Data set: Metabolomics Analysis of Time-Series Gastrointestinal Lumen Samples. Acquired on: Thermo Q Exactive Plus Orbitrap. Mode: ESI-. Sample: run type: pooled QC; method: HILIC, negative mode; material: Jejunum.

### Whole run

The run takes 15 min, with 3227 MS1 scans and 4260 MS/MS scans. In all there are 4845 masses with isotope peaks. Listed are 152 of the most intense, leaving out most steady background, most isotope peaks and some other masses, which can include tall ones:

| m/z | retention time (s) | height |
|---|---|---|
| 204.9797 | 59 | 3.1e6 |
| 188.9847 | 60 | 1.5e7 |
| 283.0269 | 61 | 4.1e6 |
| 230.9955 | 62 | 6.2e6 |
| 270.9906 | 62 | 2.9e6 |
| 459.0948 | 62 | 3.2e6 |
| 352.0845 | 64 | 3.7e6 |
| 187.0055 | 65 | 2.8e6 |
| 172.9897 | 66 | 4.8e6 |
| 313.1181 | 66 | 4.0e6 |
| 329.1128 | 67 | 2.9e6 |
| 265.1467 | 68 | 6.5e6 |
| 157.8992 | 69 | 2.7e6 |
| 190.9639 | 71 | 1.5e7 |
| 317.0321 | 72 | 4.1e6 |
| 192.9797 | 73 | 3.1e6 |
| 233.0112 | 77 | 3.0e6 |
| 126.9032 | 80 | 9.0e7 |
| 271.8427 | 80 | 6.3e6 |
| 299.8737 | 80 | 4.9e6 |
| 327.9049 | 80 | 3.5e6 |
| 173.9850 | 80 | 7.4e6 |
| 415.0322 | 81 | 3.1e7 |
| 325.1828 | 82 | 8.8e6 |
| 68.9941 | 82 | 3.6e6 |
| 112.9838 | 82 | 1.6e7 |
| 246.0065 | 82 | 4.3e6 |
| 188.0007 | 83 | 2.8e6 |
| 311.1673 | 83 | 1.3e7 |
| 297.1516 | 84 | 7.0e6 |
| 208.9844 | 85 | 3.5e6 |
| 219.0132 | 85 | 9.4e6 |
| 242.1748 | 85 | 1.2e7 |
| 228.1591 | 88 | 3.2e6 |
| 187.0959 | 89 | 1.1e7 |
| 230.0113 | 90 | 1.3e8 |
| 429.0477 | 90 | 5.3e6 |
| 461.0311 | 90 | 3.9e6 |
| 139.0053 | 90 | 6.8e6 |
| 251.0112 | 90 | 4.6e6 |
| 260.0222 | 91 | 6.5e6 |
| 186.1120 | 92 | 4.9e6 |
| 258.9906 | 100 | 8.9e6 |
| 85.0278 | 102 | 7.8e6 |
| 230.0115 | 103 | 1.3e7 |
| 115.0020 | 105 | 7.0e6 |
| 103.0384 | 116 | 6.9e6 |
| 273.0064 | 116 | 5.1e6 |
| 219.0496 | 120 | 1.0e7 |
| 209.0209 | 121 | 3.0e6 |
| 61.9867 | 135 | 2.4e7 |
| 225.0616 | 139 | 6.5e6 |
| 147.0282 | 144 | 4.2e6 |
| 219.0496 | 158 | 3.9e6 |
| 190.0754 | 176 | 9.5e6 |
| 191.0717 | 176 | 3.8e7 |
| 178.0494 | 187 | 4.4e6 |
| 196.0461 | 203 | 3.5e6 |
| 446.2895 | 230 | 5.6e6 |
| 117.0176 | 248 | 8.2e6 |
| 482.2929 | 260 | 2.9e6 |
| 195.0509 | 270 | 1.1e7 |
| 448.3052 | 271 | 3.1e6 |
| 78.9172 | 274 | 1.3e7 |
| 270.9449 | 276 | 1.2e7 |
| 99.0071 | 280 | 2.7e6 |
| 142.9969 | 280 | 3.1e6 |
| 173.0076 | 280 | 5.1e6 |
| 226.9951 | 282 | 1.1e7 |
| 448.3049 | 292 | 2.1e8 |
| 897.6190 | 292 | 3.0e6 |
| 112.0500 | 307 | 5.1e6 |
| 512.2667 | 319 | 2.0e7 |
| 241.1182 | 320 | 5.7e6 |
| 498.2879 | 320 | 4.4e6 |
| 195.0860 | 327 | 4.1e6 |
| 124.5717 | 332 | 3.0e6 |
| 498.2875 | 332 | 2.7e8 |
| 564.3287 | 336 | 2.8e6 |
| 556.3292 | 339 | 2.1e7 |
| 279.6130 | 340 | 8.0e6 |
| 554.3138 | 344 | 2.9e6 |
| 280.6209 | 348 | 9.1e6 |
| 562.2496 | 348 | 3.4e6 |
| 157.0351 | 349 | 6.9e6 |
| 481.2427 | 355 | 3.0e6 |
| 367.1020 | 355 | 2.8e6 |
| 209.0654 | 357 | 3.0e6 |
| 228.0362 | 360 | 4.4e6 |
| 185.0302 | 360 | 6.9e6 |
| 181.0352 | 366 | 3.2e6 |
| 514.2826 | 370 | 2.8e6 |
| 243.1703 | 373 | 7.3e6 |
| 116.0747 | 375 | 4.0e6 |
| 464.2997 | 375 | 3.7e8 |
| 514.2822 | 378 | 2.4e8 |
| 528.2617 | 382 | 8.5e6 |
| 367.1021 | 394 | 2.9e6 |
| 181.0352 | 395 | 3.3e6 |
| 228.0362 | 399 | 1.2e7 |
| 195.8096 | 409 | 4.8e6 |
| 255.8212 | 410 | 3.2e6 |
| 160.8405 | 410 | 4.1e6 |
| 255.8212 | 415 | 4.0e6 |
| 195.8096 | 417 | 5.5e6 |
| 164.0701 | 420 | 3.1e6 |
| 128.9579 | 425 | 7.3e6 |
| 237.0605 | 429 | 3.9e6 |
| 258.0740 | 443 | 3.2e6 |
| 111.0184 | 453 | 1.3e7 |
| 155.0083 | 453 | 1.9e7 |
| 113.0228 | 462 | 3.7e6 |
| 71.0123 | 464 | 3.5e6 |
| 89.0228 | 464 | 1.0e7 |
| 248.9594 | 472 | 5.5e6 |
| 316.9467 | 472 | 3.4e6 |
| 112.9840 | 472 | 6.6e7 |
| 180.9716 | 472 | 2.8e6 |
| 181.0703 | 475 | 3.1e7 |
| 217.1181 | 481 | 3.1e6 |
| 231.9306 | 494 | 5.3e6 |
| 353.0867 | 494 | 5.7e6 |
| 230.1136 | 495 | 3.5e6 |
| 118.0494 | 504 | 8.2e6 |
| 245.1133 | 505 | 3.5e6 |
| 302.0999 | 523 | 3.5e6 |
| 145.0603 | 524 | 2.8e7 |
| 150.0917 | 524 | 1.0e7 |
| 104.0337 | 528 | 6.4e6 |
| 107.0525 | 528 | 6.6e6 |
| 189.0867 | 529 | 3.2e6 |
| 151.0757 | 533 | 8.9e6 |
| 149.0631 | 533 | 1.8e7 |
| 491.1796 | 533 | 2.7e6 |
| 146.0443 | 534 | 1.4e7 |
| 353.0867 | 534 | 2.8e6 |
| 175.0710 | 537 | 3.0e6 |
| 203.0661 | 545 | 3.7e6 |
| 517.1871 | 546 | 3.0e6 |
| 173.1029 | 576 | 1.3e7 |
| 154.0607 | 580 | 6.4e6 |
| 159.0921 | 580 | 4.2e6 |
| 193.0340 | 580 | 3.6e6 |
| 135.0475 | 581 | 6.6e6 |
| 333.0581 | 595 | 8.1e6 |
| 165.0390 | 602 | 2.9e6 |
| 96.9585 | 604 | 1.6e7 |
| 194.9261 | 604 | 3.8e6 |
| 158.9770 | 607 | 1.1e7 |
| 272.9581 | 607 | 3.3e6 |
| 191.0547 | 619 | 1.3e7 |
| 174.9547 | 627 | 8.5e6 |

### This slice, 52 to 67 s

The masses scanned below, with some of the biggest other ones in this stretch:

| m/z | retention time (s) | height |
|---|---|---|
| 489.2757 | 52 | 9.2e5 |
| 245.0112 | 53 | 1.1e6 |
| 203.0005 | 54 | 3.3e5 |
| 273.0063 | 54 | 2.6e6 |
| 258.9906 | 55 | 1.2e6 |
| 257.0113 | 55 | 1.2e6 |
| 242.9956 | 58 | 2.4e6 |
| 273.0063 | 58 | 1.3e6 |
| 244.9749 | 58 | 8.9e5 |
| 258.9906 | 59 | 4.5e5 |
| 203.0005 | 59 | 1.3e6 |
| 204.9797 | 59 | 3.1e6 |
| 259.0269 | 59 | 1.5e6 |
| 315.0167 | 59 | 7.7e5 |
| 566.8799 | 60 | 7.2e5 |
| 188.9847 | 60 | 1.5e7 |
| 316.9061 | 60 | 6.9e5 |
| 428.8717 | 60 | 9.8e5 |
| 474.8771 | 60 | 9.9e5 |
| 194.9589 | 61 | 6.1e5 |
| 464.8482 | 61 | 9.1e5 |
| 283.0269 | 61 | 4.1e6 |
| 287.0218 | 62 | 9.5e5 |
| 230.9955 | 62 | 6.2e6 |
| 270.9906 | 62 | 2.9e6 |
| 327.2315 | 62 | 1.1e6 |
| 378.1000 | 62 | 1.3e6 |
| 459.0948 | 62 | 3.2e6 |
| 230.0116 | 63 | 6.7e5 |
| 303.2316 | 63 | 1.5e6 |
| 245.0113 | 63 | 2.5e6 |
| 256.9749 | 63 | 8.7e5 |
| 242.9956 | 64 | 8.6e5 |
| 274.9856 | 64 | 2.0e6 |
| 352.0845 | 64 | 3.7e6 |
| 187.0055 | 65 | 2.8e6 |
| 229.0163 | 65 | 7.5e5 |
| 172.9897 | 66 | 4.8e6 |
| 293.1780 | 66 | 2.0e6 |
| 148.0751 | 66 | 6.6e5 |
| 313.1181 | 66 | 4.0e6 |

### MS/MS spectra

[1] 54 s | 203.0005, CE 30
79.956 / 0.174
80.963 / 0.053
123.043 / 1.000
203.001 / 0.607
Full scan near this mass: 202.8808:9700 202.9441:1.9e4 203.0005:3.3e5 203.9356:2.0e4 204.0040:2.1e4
C7H7O5S-; most likely C7H8O5S as [M-H]-. No structure assigned. (p = 1.00).
Annotated peaks: 203.001: precursor; 123.043: C7H7O2-; 80.963: HO3S-

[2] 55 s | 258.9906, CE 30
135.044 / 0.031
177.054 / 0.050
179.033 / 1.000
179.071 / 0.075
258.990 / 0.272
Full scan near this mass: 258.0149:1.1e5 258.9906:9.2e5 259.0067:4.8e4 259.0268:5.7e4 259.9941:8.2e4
C9H7O7S-; most likely C9H8O7S as [M-H]-. No structure assigned. (p = 1.00).
Annotated peaks: 258.990: precursor; 179.033: C9H7O4-

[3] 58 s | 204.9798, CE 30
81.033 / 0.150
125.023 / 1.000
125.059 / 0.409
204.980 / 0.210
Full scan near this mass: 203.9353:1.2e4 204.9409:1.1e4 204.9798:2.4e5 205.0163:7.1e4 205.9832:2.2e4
C6H5O6S-; most likely C6H6O6S as [M-H]-. No structure assigned. (p = 0.93).
Annotated peaks: 204.980: precursor; 125.023: C6H5O3-; 81.033: C5H5O-

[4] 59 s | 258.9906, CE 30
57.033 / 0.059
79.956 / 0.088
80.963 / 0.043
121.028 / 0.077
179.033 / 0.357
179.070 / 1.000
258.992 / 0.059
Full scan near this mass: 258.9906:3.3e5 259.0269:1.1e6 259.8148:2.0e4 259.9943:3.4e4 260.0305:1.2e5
C9H7O7S-; most likely C9H8O7S as [M-H]-. No structure assigned. The spectrum may be mixed.

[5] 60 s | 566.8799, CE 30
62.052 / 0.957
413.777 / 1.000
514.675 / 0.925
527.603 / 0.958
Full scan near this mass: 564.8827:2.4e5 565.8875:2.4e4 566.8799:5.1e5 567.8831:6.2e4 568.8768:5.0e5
Likely inorganic or metal-containing ion. (p = 0.65)

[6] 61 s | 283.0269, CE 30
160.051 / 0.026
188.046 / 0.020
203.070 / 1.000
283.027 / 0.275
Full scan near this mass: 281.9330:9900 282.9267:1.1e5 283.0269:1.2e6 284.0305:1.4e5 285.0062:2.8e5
C12H11O6S-; most likely C12H12O6S as [M-H]-. No structure assigned. (p = 1.00).
Annotated peaks: 283.027: precursor; 203.070: C12H11O3-

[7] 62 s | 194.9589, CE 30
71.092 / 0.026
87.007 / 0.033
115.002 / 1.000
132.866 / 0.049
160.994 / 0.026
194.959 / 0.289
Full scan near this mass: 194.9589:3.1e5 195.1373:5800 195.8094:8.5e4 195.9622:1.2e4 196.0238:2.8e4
Tentative composition C4H3O7S-. (p = 0.75).
Annotated peaks: 194.959: precursor; 115.002: C4H3O4-

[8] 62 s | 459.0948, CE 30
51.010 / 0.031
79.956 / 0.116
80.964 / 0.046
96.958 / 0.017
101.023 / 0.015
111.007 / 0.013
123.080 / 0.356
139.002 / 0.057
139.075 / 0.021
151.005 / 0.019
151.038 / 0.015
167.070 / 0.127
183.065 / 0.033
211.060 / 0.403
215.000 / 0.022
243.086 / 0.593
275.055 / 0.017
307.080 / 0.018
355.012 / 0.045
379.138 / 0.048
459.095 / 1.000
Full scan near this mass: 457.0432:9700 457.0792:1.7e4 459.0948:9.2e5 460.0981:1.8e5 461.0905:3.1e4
C19H23O11S-; most likely C19H24O11S as [M-H]-. No structure assigned. (p = 0.94).
Annotated peaks: 459.095: precursor; 379.138: C19H23O8-; 355.012: C14H11O9S-; 211.060: C10H11O5-; 183.065: C9H11O4-; 167.070: C9H11O3-; 123.080: C8H11O-; 80.964: HO3S-

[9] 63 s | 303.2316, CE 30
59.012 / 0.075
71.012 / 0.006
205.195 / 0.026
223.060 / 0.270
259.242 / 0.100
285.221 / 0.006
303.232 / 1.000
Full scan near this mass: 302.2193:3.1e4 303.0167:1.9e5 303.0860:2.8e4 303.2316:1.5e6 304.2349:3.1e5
The ion is C20H31O2-.

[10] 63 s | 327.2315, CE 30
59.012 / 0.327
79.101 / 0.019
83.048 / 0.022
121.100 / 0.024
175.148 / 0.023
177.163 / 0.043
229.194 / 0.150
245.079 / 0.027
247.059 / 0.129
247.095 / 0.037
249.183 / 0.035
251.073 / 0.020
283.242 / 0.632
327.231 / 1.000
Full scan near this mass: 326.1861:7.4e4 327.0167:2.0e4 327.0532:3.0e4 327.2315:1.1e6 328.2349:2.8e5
Lipid FA 22:6 (C22H32O2, [M-H]-); chains and positions are not fixed. (p = 0.93).
Annotated peaks: 327.231: precursor; 283.242: C21H31-; 249.183: C16H25O2-; 229.194: C17H25-; 177.163: C13H21-; 59.012: C2H3O2-

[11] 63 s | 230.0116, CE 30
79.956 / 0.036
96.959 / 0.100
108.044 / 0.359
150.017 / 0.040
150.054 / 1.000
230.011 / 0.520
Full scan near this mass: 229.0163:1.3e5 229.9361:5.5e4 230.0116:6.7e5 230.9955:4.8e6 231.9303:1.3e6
C8H8NO5S-; most likely C8H9NO5S as [M-H]-. No structure assigned. (p = 0.98).
Chance of each structure for C8H9NO5S [M-H]-: (3-acetamidophenyl) hydrogen sulfate, CC(=O)Nc1cccc(OS(=O)(=O)O)c1 10%; Captan SO3, O=C1N=C(OS(=O)(=O)O)C2CC=CCC12 6%; NC(=O)Cc1cccc(OS(=O)(=O)O)c1 (in silico) 5%; not listed 79%
Annotated peaks: 230.011: precursor; 150.054: C8H8NO2-; 150.017: C7H4NO3-; 108.044: C6H6NO-; 96.959: HO4S-

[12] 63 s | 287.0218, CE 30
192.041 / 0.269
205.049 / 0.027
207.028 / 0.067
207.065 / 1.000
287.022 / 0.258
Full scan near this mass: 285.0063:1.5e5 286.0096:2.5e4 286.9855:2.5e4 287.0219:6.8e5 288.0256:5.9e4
C11H11O7S-; most likely C11H12O7S as [M-H]-. No structure assigned. (p = 1.00).
Annotated peaks: 287.022: precursor; 207.065: C11H11O4-; 207.028: C10H7O5-

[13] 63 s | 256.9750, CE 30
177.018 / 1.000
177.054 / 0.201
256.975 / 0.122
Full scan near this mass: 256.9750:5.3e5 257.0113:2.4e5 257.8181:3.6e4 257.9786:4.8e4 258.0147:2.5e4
The ion is C9H5O7S-. (p = 0.97).
Chance of each structure for C9H6O7S [M-H]-: (7-hydroxy-2-oxochromen-6-yl) hydrogen sulfate, O=c1ccc2cc(OS(=O)(=O)O)c(O)cc2o1 13%; not listed 87%
Annotated peaks: 256.975: precursor; 177.018: C9H5O4-

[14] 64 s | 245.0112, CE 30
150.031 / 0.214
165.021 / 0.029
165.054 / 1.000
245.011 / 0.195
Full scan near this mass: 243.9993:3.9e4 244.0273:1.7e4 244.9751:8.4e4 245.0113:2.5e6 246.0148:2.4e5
C9H9O6S-; most likely C9H10O6S as [M-H]-. No structure assigned. (p = 1.00).
Chance of each structure for C9H10O6S [M-H]-: Paeonol sulfate, COc1ccc(C(C)=O)c(OS(=O)(=O)O)c1 12%; not listed 88%
Annotated peaks: 245.011: precursor; 165.054: C9H9O3-

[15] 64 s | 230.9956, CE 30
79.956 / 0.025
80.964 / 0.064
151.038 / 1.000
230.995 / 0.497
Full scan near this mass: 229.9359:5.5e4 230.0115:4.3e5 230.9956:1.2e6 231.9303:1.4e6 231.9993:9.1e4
C8H7O6S-; most likely C8H8O6S as [M-H]-. No structure assigned. (p = 0.99).
Chance of each structure for C8H8O6S [M-H]-: 2-[4-(sulfooxy)phenyl]acetic acid, O=C(O)Cc1ccc(OS(=O)(=O)O)cc1 19%; 3-Hydroxyphenylaceitic acid sulfate, O=C(O)Cc1cccc(OS(=O)(=O)O)c1 4%; not listed 77%
Annotated peaks: 230.995: precursor; 151.038: C8H7O3-; 80.964: HO3S-

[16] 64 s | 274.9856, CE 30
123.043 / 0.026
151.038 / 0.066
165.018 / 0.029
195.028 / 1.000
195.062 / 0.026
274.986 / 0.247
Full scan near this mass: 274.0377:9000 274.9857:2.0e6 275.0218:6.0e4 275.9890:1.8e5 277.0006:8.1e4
C9H7O8S-; most likely C9H8O8S as [M-H]-. No structure assigned. (p = 1.00).
Chance of each structure for C9H8O8S [M-H]-: 3-[4-hydroxy-3-(sulfooxy)phenyl]-2-oxopropanoic acid, O=C(O)C(=O)Cc1ccc(O)c(OS(=O)(=O)O)c1 13%; 3-(4,5-dihydroxy-2-sulfooxyphenyl)prop-2-enoic acid, O=C(O)C=Cc1cc(O)c(O)cc1OS(=O)(=O)O 3%; not listed 84%
Annotated peaks: 274.986: precursor; 195.028: C9H7O5-; 151.038: C8H7O3-

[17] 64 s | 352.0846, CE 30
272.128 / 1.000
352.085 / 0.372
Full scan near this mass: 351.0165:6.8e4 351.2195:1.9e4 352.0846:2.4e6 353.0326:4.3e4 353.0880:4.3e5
C16H18NO6S-; most likely C16H19NO6S as [M-H]-. No structure assigned. (p = 0.93).
Annotated peaks: 352.085: precursor; 272.128: C16H18NO3-

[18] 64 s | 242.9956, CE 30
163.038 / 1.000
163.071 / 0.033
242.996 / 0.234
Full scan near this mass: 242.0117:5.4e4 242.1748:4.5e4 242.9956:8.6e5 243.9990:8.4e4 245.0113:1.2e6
C9H7O6S-; most likely C9H8O6S as [M-H]-. No structure assigned. (p = 0.77).
Annotated peaks: 242.996: precursor; 163.038: C9H7O3-

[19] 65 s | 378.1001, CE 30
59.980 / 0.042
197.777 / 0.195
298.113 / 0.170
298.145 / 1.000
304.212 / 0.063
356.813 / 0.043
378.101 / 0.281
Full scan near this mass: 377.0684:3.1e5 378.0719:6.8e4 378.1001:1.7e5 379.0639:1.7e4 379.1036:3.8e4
The ion is C18H20NO6S-. A better scan would help confirm this.

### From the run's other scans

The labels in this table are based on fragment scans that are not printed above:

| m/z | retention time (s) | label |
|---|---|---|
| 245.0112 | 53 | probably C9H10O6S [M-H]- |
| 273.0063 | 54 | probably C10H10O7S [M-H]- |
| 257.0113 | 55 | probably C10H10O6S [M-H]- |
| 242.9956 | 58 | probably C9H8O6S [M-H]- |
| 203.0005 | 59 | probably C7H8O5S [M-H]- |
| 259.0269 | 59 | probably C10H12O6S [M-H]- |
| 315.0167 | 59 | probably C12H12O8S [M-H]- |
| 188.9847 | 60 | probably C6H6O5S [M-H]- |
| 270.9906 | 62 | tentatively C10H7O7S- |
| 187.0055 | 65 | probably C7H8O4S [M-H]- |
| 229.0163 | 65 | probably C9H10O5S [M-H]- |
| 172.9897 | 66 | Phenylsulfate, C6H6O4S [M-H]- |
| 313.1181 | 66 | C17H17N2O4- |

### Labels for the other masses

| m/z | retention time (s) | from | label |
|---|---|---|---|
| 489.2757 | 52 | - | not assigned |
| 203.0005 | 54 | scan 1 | probably C7H8O5S [M-H]- |
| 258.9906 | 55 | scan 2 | probably C9H8O7S [M-H]- |
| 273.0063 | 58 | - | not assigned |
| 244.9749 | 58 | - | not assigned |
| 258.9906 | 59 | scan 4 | probably C9H8O7S [M-H]- (the spectrum may be mixed) |
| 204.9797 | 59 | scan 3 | probably C6H6O6S [M-H]- |
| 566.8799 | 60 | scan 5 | probably an inorganic or metal-containing ion |
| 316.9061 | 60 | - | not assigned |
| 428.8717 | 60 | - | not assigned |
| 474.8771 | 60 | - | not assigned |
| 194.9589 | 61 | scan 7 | tentatively C4H3O7S- |
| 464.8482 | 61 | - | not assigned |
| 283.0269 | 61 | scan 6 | probably C12H12O6S [M-H]- |
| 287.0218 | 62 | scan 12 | probably C11H12O7S [M-H]- |
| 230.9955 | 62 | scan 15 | probably C8H8O6S [M-H]- |
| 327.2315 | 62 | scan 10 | FA 22:6, C22H32O2 [M-H]- |
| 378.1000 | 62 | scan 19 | probably C18H20NO6S- |
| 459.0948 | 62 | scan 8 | probably C19H24O11S [M-H]- |
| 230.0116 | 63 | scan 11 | probably C8H9NO5S [M-H]- |
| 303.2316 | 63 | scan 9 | probably C20H31O2- |
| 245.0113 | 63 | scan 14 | probably C9H10O6S [M-H]- |
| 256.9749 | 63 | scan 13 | C9H5O7S- |
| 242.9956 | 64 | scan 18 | probably C9H8O6S [M-H]- |
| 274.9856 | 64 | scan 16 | probably C9H8O8S [M-H]- |
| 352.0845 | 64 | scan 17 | probably C16H19NO6S [M-H]- |
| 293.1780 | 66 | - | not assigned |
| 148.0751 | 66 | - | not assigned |